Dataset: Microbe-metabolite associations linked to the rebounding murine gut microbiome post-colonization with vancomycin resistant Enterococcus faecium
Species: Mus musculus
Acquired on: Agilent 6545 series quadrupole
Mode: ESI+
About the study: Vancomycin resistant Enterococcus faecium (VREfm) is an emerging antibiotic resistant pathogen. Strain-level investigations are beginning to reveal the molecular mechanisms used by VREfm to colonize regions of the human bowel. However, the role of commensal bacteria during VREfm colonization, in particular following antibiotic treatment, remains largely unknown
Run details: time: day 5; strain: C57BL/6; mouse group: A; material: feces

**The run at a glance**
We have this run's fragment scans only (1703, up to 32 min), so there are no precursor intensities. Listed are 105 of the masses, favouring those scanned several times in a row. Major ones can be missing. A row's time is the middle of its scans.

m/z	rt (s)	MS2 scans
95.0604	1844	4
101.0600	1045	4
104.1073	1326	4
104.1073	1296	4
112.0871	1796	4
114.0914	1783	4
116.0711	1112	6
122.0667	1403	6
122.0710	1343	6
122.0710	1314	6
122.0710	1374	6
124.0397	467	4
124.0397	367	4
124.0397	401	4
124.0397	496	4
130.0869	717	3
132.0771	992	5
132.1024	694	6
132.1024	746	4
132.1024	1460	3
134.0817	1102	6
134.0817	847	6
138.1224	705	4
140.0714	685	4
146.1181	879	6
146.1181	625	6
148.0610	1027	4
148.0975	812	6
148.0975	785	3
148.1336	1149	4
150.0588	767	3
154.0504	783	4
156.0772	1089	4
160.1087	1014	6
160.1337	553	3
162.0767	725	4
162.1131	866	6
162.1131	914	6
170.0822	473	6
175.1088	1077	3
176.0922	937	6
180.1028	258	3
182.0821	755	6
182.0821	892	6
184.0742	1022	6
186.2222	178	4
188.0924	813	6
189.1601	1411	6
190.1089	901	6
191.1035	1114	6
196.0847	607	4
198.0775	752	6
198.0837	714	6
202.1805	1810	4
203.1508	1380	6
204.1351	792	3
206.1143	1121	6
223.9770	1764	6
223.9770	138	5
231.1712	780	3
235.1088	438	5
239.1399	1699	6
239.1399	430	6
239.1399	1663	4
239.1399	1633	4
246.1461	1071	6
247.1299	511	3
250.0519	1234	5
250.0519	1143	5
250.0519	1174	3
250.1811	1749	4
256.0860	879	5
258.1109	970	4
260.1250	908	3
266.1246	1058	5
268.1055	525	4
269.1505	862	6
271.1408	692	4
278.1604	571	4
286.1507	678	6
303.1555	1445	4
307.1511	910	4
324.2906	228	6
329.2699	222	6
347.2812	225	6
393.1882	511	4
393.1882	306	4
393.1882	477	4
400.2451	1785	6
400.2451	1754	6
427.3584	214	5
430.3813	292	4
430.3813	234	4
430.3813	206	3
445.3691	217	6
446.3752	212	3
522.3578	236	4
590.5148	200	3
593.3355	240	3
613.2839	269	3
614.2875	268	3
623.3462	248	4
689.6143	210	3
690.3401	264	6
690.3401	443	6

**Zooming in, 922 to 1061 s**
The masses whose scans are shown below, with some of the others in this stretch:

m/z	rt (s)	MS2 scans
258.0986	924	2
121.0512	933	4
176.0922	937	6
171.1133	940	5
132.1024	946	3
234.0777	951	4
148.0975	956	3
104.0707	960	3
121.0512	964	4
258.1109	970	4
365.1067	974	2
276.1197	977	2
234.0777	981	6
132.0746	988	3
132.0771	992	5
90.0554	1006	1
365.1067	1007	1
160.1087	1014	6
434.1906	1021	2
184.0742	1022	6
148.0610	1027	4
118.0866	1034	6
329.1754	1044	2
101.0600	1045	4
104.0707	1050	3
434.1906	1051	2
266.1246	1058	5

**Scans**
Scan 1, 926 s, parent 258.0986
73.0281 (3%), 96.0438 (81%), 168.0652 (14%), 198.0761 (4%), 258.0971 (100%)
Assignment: Precursor loses C6H10O5 to 96.0438. Candidate ion formulas, none certain: C11H16NO6+ 0.77. The first would be C11H15NO6 as [M+H]+. Assuming C11H16NO6+: fragments: 198.0761 C9H12NO4+, 168.0652 C8H10NO3+, 96.0438 C5H6NO+, 73.0281 C3H5O2+. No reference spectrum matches.

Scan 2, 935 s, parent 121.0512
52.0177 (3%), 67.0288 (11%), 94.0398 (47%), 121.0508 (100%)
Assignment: [M+H]+ of C5H4N4, probably Purine, c1ncc2nc[nH]c2n1.
Chance of each structure for C5H4N4 [M+H]+:
- Purine, c1ncc2nc[nH]c2n1, p=0.86
- something else, p=0.14
Peaks:
- 121.0508 C5H5N4+ precursor
- 94.0398 C4H4N3+
- 67.0288 C3H3N2+
- 52.0177 C3H2N+

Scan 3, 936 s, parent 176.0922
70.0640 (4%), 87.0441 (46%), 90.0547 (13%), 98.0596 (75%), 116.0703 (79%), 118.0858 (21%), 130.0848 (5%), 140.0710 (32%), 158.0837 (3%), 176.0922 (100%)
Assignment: [M+H]+ of C7H13NO4, probably Spermidic acid, O=C(O)CCCNCCC(=O)O. Likely class: Carboxylic acids and derivatives.
Chance of each structure for C7H13NO4 [M+H]+:
- Spermidic acid, O=C(O)CCCNCCC(=O)O, p=0.71
- something else, p=0.29
Peaks:
- 176.0922 C7H14NO4+ precursor
- 140.0710 C7H10NO2+
- 118.0858 C5H12NO2+
- 116.0703 C5H10NO2+
- 98.0596 C5H8NO+
- 90.0547 C3H8NO2+
- 87.0441 C4H7O2+

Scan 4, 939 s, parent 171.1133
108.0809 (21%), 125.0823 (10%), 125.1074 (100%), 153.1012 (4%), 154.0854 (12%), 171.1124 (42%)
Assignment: Ion C8H15N2O2+, likely [M+H]+ of C8H14N2O2; structure open. Likely class: Carboxylic acids and derivatives.
Peaks:
- 171.1124 C8H15N2O2+ precursor
- 154.0854 C8H12NO2+
- 153.1012 C8H13N2O+
- 125.1074 C7H13N2+
- 108.0809 C7H10N+

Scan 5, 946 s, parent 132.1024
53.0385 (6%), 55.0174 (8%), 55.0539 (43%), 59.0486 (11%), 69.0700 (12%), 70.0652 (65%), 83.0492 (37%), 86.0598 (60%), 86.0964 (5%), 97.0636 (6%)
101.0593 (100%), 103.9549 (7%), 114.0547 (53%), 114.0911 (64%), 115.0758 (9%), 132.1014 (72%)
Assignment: [M+H]+ of C6H13NO2; a weak lead is 5-(methylamino)pentanoic acid, CNCCCCC(=O)O or something close to it.
Peaks:
- 132.1014 C6H14NO2+ precursor
- 115.0758 C6H11O2+
- 114.0911 C6H12NO+
- 101.0593 C5H9O2+
- 86.0964 C5H12N+
- 86.0598 C4H8NO+
- 83.0492 C5H7O+
- 70.0652 C4H8N+
- 69.0700 C5H9+
- 59.0486 C3H7O+
- 55.0539 C4H7+
- 55.0174 C3H3O+
- 53.0385 C4H5+

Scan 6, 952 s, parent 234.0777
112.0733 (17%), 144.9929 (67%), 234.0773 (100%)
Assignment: Ion C7H17NNaO4S+, likely [M+Na]+ of C7H17NO4S; structure open.
Chance of each structure for C7H17NO4S [M+Na]+:
- C[N+](C)(CCO)CCCS(=O)(=O)[O-], p=0.54
- something else, p=0.46
Peaks:
- 234.0773 C7H17NNaO4S+ precursor
- 144.9929 C3H6NaO3S+
- 112.0733 C4H11NNaO+

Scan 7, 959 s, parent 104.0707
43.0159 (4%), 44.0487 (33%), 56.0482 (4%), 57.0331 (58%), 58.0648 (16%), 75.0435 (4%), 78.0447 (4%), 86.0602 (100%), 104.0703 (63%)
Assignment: [M+H]+ of C4H9NO2; a weak lead is 3-aminoisobutanoic acid, CC(CN)C(=O)O or something close to it.
Chance of each structure for C4H9NO2 [M+H]+:
- 3-aminoisobutanoic acid, CC(CN)C(=O)O, p=0.39
- something else, p=0.61
Peaks:
- 104.0703 C4H10NO2+ precursor
- 86.0602 C4H8NO+
- 75.0435 C3H7O2+
- 58.0648 C3H8N+
- 57.0331 C3H5O+
- 44.0487 C2H6N+

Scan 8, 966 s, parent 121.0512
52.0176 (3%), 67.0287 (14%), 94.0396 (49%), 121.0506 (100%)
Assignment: [M+H]+ of C5H4N4, probably Purine, c1ncc2nc[nH]c2n1.
Chance of each structure for C5H4N4 [M+H]+:
- Purine, c1ncc2nc[nH]c2n1, p=0.86
- something else, p=0.14
Peaks:
- 121.0506 C5H5N4+ precursor
- 94.0396 C4H4N3+
- 67.0287 C3H3N2+
- 52.0176 C3H2N+

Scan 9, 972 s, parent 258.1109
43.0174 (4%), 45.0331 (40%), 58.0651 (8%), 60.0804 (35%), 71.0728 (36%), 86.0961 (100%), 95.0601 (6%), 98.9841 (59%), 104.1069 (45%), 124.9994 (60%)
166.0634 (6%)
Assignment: Level 2: Glycero-3-phosphocholine | C8H20NO6P | [M+H]+ | C[N+](C)(C)CCOP(=O)([O-])OCC(O)CO.
Peaks:
- 166.0634 C5H13NO3P+
- 124.9994 C2H6O4P+
- 104.1069 C5H14NO+ choline
- 98.9841 H4O4P+
- 86.0961 C5H12N+
- 60.0804 C3H10N+ protonated trimethylamine
- 58.0651 C3H8N+ dimethyliminium
- 45.0331 C2H5O+

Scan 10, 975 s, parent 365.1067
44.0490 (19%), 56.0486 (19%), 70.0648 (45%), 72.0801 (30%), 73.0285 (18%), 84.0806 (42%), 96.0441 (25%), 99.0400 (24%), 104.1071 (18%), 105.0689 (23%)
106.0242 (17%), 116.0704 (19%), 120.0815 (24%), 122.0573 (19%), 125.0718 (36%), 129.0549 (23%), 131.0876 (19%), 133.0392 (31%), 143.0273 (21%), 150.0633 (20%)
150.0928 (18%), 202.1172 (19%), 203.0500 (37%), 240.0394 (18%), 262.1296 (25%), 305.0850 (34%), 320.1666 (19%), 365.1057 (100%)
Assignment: Precursor loses C2H4O2 to 305.0850. Small ions: 116.0704 C5H10NO2+, 104.1071 C5H14NO+, 96.0441 C5H6NO+, 84.0806 C5H10N+, 73.0285 C3H5O2+, 70.0648 C4H8N+, 44.0490 C2H6N+. Commonly read as 104.1071 (choline), 84.0806 (lysine or pipecolate immonium), 70.0648 (proline immonium), though other structures fit. No confident formula. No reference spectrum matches.

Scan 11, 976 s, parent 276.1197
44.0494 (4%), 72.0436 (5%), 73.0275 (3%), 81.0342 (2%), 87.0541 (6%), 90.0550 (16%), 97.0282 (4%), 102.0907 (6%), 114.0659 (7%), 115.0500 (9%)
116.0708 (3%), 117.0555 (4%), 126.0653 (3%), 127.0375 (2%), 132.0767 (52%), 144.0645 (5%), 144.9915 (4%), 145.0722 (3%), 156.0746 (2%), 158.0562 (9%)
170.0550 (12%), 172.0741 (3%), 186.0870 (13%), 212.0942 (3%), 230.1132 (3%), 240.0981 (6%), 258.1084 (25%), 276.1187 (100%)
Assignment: Tentative composition C10H18N3O6+. This spectrum alone may not be enough to confirm it.
Peaks:
- 276.1187 C10H18N3O6+ precursor
- 258.1084 C10H16N3O5+
- 240.0981 C10H14N3O4+
- 230.1132 C9H16N3O4+
- 186.0870 C7H12N3O3+
- 170.0550 C6H8N3O3+
- 158.0562 C5H8N3O3+
- 144.0645 C6H10NO3+
- 132.0767 C4H10N3O2+
- 126.0653 C5H8N3O+
- 116.0708 C5H10NO2+
- 115.0500 C4H7N2O2+
- 114.0659 C4H8N3O+
- 102.0907 C5H12NO+
- 97.0282 C5H5O2+
- 90.0550 C3H8NO2+
- 81.0342 C5H5O+
- 73.0275 C3H5O2+
- 72.0436 C3H6NO+
- 44.0494 C2H6N+

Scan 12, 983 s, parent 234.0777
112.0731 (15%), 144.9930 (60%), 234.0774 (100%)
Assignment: Ion C7H17NNaO4S+, likely [M+Na]+ of C7H17NO4S; structure open. Likely class: Organic sulfonic acids and derivatives.
Chance of each structure for C7H17NO4S [M+Na]+:
- C[N+](C)(CCO)CCCS(=O)(=O)[O-], p=0.54
- something else, p=0.46
Peaks:
- 234.0774 C7H17NNaO4S+ precursor
- 144.9930 C3H6NaO3S+
- 112.0731 C4H11NNaO+

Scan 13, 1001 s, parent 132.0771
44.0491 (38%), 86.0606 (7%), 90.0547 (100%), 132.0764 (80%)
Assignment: Level 2: Creatine | C4H9N3O2 | [M+H]+ | C(C(=O)O)N(C)C(=N)N.
Peaks:
- 132.0764 C4H10N3O2+ precursor
- 90.0547 C3H8NO2+
- 44.0491 C2H6N+

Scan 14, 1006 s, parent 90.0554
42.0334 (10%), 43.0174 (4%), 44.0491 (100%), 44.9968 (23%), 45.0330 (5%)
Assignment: Ion C3H8NO2+, likely [M+H]+ of C3H7NO2; structure open. Likely class: Carboxylic acids and derivatives.
Chance of each structure for C3H7NO2 [M+H]+:
- Alanine, CC(N)C(=O)O, p=0.48
- Sarcosine, CNCC(=O)O, p=0.10
- beta-Alanine, NCCC(=O)O, p=0.05
- something else, p=0.37
Peaks:
- 45.0330 C2H5O+
- 44.9968 CHO2+
- 44.0491 C2H6N+
- 43.0174 C2H3O+
- 42.0334 C2H4N+

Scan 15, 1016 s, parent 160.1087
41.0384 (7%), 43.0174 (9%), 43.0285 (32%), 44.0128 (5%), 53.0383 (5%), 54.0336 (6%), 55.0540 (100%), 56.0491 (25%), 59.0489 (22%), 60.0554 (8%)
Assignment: Ion C6H14N3O2+, likely [M+H]+ of C6H13N3O2; structure open.
Chance of each structure for C6H13N3O2 [M+H]+:
- delta-guanidinovaleric acid, N=C(N)NCCCCC(=O)O, p=0.29
- something else, p=0.71
Peaks:
- 59.0489 C3H7O+
- 56.0491 C3H6N+
- 55.0540 C4H7+
- 54.0336 C3H4N+
- 53.0383 C4H5+
- 44.0128 CH2NO+
- 43.0174 C2H3O+
- 41.0384 C3H5+

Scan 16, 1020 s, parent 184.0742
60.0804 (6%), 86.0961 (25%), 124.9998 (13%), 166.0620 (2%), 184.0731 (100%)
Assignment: Composition C5H15NO4P+; not identified further.
Peaks:
- 184.0731 C5H15NO4P+ precursor
- 166.0620 C5H13NO3P+
- 124.9998 C2H6O4P+
- 86.0961 C5H12N+
- 60.0804 C3H10N+

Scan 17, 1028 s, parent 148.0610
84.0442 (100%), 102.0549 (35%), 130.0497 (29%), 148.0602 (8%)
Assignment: [M+H]+, C5H9NO4, NC(CCC(=O)O)C(=O)O, glutamic acid [level 2].
Peaks:
- 148.0602 C5H10NO4+ precursor
- 130.0497 C5H8NO3+
- 102.0549 C4H8NO2+
- 84.0442 C4H6NO+

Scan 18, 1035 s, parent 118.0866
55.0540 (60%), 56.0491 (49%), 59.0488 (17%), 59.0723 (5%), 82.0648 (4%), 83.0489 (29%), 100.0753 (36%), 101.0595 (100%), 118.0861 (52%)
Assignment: [M+H]+ of C5H11NO2. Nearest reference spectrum 5-aminopentanoate, C(CCN)CC(=O)O; the fit is partial, so an isomer is as likely. Could also be 3-Amino-2,2-dimethylpropanoic acid (CC(C)(CN)C(=O)O).
Peaks:
- 118.0861 C5H12NO2+ precursor
- 101.0595 C5H9O2+
- 100.0753 C5H10NO+
- 83.0489 C5H7O+
- 82.0648 C5H8N+
- 59.0488 C3H7O+
- 56.0491 C3H6N+
- 55.0540 C4H7+

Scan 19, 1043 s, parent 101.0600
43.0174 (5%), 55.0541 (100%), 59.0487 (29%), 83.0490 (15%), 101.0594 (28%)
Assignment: Ion C5H9O2+, likely [M+H]+ of C5H8O2; structure open.
Chance of each structure for C5H8O2 [M+H]+:
- 5-valerolactone, O=C1CCCCO1, p=0.44
- Gamma-Valerolactone, CC1CCC(=O)O1, p=0.05
- something else, p=0.51
Peaks:
- 101.0594 C5H9O2+ precursor
- 83.0490 C5H7O+
- 59.0487 C3H7O+
- 55.0541 C4H7+
- 43.0174 C2H3O+

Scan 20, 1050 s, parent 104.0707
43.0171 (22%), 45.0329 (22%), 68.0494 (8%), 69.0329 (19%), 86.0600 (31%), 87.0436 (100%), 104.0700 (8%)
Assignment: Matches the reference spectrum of gamma-Aminobutyric acid. Formula C4H9NO2, ion [M+H]+, structure NCCCC(=O)O.
Peaks:
- 104.0700 C4H10NO2+ precursor
- 87.0436 C4H7O2+
- 86.0600 C4H8NO+
- 69.0329 C4H5O+
- 68.0494 C4H6N+
- 45.0329 C2H5O+
- 43.0171 C2H3O+

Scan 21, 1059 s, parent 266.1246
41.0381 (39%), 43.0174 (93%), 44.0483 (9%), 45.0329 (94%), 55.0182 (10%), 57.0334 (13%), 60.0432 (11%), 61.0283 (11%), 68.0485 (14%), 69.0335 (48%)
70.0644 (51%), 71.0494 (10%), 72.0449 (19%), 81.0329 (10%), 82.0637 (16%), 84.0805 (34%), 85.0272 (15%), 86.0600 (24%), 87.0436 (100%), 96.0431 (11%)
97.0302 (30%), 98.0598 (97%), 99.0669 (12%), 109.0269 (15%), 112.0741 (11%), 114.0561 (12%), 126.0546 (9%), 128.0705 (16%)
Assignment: Ion C10H20NO7+, likely [M+H]+ of C10H19NO7; structure open.
Chance of each structure for C10H19NO7 [M+H]+:
- O=C(O)CCCNCC1(O)OCC(O)C(O)C1O, p=0.18
- 1-[(3-carboxypropyl)amino]-1-deoxy-fructofuranose, O=C(O)CCCNCC1(O)OC(CO)C(O)C1O, p=0.17
- something else, p=0.65
Peaks:
- 128.0705 C6H10NO2+
- 126.0546 C6H8NO2+
- 98.0598 C5H8NO+
- 87.0436 C4H7O2+
- 86.0600 C4H8NO+
- 84.0805 C5H10N+
- 81.0329 C5H5O+
- 72.0449 C3H6NO+
- 71.0494 C4H7O+
- 70.0644 C4H8N+
- 69.0335 C4H5O+
- 68.0485 C4H6N+
- 61.0283 C2H5O2+
- 57.0334 C3H5O+
- 55.0182 C3H3O+
- 45.0329 C2H5O+
- 43.0174 C2H3O+
- 41.0381 C3H5+

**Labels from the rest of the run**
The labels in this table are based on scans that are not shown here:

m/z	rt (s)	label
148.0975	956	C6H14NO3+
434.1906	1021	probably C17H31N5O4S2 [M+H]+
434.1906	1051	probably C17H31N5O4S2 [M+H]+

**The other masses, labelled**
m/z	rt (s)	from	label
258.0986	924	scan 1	unlabelled
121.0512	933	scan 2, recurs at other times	likely Purine, C5H4N4 [M+H]+ (perhaps background, or a peak's tail)
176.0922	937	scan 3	likely Spermidic acid, C7H13NO4 [M+H]+
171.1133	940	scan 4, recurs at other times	probably C8H14N2O2 [M+H]+ (perhaps background, or a peak's tail)
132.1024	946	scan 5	tentatively 5-(methylamino)pentanoic acid or an isomer, C6H13NO2 [M+H]+
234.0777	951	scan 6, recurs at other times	probably C7H17NO4S [M+Na]+ (perhaps background, or a peak's tail)
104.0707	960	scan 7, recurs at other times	tentatively 3-aminoisobutanoic acid or an isomer, C4H9NO2 [M+H]+ (perhaps background, or a peak's tail)
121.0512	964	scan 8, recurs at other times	likely Purine, C5H4N4 [M+H]+ (perhaps background, or a peak's tail)
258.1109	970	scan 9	putatively Glycero-3-phosphocholine, C8H20NO6P [M+H]+
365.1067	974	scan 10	unlabelled
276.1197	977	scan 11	tentatively C10H18N3O6+
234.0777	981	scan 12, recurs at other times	probably C7H17NO4S [M+Na]+ (perhaps background, or a peak's tail)
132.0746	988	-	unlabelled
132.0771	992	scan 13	putatively Creatine, C4H9N3O2 [M+H]+
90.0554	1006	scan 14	probably C3H7NO2 [M+H]+
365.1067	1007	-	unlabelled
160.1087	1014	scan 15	probably C6H13N3O2 [M+H]+
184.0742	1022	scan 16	C5H15NO4P+
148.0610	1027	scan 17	putatively glutamic acid, C5H9NO4 [M+H]+
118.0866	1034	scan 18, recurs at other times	tentatively 5-aminopentanoate or an isomer, C5H11NO2 [M+H]+ (perhaps background, or a peak's tail)
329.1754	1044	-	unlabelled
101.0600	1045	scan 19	probably C5H8O2 [M+H]+
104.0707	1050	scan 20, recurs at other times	putatively gamma-Aminobutyric acid, C4H9NO2 [M+H]+ (perhaps background, or a peak's tail)
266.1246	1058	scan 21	probably C10H19NO7 [M+H]+